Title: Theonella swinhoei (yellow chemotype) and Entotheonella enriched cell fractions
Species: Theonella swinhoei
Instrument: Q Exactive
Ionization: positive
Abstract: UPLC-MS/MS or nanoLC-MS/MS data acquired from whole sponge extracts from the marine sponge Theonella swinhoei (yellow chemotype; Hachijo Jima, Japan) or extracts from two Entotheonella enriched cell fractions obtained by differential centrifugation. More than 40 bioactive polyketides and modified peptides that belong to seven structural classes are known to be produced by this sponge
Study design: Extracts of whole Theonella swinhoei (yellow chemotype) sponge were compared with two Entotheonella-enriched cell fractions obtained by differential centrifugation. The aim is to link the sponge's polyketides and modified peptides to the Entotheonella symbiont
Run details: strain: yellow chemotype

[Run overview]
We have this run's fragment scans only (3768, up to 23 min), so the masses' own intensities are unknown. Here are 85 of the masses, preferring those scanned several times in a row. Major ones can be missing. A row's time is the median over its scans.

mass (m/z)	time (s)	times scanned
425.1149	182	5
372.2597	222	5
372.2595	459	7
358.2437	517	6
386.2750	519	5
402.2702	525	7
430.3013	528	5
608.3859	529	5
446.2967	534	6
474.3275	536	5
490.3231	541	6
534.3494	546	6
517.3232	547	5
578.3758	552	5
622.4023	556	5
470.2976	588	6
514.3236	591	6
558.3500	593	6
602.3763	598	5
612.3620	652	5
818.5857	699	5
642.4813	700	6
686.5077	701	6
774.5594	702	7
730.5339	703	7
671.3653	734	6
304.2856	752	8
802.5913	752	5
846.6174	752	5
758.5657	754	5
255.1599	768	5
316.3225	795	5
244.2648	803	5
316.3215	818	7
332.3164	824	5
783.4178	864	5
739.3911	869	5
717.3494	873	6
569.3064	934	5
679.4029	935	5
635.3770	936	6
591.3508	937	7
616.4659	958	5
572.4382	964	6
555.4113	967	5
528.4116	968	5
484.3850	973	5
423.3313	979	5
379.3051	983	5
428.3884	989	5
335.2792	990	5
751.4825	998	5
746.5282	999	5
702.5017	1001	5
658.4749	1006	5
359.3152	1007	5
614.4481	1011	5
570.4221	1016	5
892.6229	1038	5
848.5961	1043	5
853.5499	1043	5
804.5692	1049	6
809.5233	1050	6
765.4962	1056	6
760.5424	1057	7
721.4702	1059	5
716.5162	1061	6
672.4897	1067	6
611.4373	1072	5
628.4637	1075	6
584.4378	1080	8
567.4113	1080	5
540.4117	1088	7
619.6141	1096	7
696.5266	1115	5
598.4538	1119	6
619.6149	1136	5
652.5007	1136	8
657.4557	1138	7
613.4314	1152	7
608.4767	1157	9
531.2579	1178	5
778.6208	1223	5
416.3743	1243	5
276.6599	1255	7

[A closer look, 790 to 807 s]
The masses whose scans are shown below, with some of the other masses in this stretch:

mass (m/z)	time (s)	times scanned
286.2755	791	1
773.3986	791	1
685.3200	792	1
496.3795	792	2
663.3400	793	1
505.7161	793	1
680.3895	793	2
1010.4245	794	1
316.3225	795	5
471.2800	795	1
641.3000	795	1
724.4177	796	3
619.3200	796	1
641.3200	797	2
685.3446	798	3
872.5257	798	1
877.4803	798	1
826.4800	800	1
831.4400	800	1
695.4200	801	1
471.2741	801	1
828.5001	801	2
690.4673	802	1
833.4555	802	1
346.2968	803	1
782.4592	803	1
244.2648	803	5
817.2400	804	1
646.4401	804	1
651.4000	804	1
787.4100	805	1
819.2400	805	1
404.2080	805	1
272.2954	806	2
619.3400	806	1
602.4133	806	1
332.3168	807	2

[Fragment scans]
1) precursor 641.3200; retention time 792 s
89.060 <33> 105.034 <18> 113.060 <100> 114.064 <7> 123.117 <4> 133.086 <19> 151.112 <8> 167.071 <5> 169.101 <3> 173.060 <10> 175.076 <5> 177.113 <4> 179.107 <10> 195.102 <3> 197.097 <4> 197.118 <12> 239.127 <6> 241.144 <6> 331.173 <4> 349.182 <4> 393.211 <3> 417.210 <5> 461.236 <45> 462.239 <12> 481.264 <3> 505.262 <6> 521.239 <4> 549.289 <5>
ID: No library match. No confident formula. Fragments with one fitting formula: 113.060 C6H9O2+, 89.060 C4H9O2+.

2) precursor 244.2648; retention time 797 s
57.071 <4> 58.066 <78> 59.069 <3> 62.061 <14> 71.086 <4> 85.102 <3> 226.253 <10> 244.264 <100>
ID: Likely formula C15H33NO ([M+H]+, ion C15H34NO+). Estimated probability 0.88.
Fragment ions: 244.264 = C15H34NO+ (precursor); 226.253 = C15H32N+ (loss of H2O); 71.086 = C5H11+; 62.061 = C2H8NO+; 58.066 = C3H8N+; 57.071 = C4H9+

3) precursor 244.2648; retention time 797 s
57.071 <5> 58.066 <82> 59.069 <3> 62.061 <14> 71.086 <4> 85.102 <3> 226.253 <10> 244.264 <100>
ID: Likely formula C15H33NO ([M+H]+, ion C15H34NO+). Estimated probability 0.88.
Fragment ions: 244.264 = C15H34NO+ (precursor); 226.253 = C15H32N+ (loss of H2O); 71.086 = C5H11+; 62.061 = C2H8NO+; 58.066 = C3H8N+; 57.071 = C4H9+

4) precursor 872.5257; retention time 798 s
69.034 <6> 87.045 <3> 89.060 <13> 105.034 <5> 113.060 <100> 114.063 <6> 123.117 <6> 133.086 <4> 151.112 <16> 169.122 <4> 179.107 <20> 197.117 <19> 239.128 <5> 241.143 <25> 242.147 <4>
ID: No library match. No confident formula. Fragments with one fitting formula: 123.117 C9H15+, 113.060 C6H9O2+, 89.060 C4H9O2+, 69.034 C4H5O+.

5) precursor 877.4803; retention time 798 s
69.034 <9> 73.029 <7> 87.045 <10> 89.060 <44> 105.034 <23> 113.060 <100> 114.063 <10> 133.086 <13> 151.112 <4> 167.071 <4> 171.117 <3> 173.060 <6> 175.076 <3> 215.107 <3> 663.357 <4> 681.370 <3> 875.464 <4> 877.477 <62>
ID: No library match. No confident formula. Fragments with one fitting formula: 113.060 C6H9O2+, 89.060 C4H9O2+, 87.045 C4H7O2+, 73.029 C3H5O2+, 69.034 C4H5O+.

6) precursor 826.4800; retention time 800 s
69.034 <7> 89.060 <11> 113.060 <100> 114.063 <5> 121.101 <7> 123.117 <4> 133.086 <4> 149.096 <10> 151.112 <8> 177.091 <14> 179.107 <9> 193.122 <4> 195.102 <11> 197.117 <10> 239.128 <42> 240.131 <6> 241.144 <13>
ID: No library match. No confident formula. Fragments with one fitting formula: 121.101 C9H13+, 113.060 C6H9O2+, 89.060 C4H9O2+, 69.034 C4H5O+.

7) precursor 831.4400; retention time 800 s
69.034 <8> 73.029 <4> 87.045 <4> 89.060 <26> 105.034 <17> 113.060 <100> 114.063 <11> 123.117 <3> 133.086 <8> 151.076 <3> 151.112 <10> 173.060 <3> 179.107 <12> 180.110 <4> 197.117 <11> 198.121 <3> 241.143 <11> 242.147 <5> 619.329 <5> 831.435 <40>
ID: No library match. No confident formula. Fragments with one fitting formula: 113.060 C6H9O2+, 89.060 C4H9O2+, 69.034 C4H5O+.

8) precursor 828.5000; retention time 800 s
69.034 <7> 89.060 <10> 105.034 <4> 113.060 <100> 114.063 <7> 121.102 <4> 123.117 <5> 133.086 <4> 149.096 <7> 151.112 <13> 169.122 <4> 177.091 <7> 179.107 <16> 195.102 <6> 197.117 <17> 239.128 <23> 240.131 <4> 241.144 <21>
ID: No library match. No confident formula. Fragments with one fitting formula: 123.117 C9H15+, 113.060 C6H9O2+, 89.060 C4H9O2+, 69.034 C4H5O+.

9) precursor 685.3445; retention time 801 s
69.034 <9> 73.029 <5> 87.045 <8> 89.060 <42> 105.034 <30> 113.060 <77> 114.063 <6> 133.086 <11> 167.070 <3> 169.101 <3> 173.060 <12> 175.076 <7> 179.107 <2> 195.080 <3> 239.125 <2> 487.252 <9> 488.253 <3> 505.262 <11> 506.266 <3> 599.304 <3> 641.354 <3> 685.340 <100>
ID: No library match. No confident formula. Fragments with one fitting formula: 113.060 C6H9O2+, 89.060 C4H9O2+, 87.045 C4H7O2+, 73.029 C3H5O2+, 69.034 C4H5O+.

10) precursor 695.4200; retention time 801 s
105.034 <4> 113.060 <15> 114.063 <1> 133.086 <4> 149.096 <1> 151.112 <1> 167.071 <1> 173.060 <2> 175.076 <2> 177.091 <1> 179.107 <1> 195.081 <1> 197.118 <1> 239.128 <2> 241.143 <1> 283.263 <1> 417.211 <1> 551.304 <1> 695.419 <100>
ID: Likely formula C32H64O14 ([M+Na]+, ion C32H64NaO14+). This ion alone may not settle the call. Estimated probability 0.73.
Fragment ions: 695.419 = C32H64NaO14+ (precursor); 551.304 = C24H48NaO12+; 417.211 = C18H34NaO9+; 283.263 = C18H35O2+; 241.143 = C13H21O4+; 239.128 = C13H19O4+; 179.107 = C11H15O2+; 177.091 = C11H13O2+; 175.076 = C11H11O2+; 173.060 = C11H9O2+; 167.071 = C9H11O3+; 151.112 = C10H15O+; 113.060 = C6H9O2+; 105.034 = C7H5O+

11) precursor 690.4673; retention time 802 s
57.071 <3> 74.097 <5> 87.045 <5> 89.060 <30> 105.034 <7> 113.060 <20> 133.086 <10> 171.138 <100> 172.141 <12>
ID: Comes out with scan 10, and together they fit one molecule, C32H64O14, as [M+Na]+ there and [M+NH4]+ here. So this ion is probably C32H68NO14+.
Fragment ions: 171.138 = C10H19O2+; 113.060 = C6H9O2+; 105.034 = C7H5O+; 89.060 = C4H9O2+; 87.045 = C4H7O2+
Ranked candidates for C32H64O14 [M+NH4]+: CCCCC(CC)C(=O)OCCOCCOCCOCCOCCOCCOCCOCCOCCOCCOCCOCCO: 10%; CCCCCCCC(=O)OCCOCCOCCOCCOCCOCCOCCOCCOCCOCCOCCOCCO: 8%; not listed: 82%

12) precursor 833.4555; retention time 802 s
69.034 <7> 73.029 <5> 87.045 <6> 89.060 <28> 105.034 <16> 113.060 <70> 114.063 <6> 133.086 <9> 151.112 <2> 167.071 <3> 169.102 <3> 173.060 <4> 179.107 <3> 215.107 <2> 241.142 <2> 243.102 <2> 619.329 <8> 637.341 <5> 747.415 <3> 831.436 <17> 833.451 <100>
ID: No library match. No confident formula. Fragments with one fitting formula: 113.060 C6H9O2+, 89.060 C4H9O2+, 87.045 C4H7O2+, 73.029 C3H5O2+, 69.034 C4H5O+.

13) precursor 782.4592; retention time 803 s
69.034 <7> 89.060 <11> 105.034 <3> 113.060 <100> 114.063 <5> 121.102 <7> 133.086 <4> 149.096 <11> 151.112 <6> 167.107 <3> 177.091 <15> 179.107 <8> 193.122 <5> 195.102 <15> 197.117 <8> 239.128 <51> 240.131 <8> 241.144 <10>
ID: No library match. No confident formula. Fragments with one fitting formula: 121.102 C9H13+, 113.060 C6H9O2+, 89.060 C4H9O2+, 69.034 C4H5O+.

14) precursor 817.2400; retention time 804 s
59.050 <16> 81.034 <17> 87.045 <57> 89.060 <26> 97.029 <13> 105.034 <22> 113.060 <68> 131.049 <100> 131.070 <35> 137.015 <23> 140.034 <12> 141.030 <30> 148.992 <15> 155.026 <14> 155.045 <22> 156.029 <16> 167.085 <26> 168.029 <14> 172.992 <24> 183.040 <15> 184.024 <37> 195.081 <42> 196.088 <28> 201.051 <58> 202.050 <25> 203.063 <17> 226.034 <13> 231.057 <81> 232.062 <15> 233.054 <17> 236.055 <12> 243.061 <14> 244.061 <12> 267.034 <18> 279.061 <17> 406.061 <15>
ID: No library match. No confident formula. Fragments with one fitting formula: 155.045 C6H7N2O3+, 141.030 C5H5N2O3+, 140.034 C6H6NO3+, 113.060 C6H9O2+, 97.029 C5H5O2+, 89.060 C4H9O2+, 87.045 C4H7O2+, 81.034 C5H5O+, 59.050 C3H7O+.

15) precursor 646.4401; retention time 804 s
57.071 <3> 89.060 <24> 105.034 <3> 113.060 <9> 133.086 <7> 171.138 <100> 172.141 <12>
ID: Likely CCCCCCCC(=O)OCCOCCOCCOCCOCCOCCOCCOCCOCCOCCOCCO (C30H60O13, [M+NH4]+). Estimated probability 0.71.
Fragment ions: 171.138 = C10H19O2+ (piece *CCOC(=O)CCCCCCC); 113.060 = C6H9O2+; 89.060 = C4H9O2+ (piece *CCOCCO)
Ranked candidates for C30H60O13 [M+NH4]+: CCCCCCCC(=O)OCCOCCOCCOCCOCCOCCOCCOCCOCCOCCOCCO: 71%; CCCCC(CC)C(=O)OCCOCCOCCOCCOCCOCCOCCOCCOCCOCCOCCO: 7%; not listed: 22%

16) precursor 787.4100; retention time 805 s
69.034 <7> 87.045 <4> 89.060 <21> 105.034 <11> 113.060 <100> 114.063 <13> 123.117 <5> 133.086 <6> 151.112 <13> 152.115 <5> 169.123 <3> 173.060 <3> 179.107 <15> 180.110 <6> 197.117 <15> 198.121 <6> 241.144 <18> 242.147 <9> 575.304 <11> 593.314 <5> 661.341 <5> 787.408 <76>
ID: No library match. No confident formula. Fragments with one fitting formula: 113.060 C6H9O2+, 89.060 C4H9O2+, 69.034 C4H5O+.

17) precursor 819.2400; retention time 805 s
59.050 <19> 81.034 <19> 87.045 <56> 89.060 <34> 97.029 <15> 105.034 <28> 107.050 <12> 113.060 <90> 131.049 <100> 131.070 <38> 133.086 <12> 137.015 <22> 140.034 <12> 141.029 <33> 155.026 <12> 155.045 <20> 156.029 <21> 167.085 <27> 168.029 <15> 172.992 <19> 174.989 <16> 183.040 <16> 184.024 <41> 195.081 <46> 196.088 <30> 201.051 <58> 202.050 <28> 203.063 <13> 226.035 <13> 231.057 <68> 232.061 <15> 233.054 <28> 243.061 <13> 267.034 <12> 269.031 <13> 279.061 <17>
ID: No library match. No confident formula. Fragments with one fitting formula: 155.045 C6H7N2O3+, 141.029 C5H5N2O3+, 140.034 C6H6NO3+, 113.060 C6H9O2+, 107.050 C7H7O+, 97.029 C5H5O2+, 89.060 C4H9O2+, 87.045 C4H7O2+, 81.034 C5H5O+, 59.050 C3H7O+.

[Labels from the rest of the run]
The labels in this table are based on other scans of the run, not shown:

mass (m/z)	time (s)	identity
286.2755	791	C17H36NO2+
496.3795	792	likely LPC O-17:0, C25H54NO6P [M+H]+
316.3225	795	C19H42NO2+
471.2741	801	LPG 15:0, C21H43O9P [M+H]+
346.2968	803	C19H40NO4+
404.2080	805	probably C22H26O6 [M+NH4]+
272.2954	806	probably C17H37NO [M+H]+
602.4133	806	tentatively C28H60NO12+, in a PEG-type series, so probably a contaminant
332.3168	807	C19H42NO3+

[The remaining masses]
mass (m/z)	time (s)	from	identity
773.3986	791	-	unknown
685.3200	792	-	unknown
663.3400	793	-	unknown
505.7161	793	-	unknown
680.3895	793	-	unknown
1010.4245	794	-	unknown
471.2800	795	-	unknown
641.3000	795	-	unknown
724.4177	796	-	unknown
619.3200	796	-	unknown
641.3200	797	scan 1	unknown
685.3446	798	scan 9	unknown
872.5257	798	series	probably a PEG-type polymer or detergent, in a series 44.026 Da apart in neutral mass
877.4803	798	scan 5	unknown
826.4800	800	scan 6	unknown
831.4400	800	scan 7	unknown
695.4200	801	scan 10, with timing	probably [M+Na]+ of the molecule that gives 690.4673 (C32H64O14), in a PEG-type series, so probably a contaminant
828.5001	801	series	probably a PEG-type polymer or detergent, in a series 44.026 Da apart in neutral mass
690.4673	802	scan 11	probably C32H64O14 [M+NH4]+, in a PEG-type series, so probably a contaminant
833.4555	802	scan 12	unknown
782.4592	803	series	probably a PEG-type polymer or detergent, in a series 44.026 Da apart in neutral mass
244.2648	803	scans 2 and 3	probably C15H33NO [M+H]+
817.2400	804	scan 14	unknown
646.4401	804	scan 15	likely CCCCCCCC(=O)OCCOCCOCCOCCOCCOCCOCCOCCOCCOCCOCCO, C30H60O13 [M+NH4]+, usually a lab contaminant
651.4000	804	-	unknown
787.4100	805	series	probably a PEG-type polymer or detergent, in a series 44.026 Da apart in neutral mass
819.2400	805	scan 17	unknown
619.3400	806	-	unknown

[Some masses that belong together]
- At 802 s, 2 masses probably come from one molecule, C32H64O14, in a PEG-type series, so probably a contaminant: 690.4673 [M+NH4]+ and 695.4200 [M+Na]+.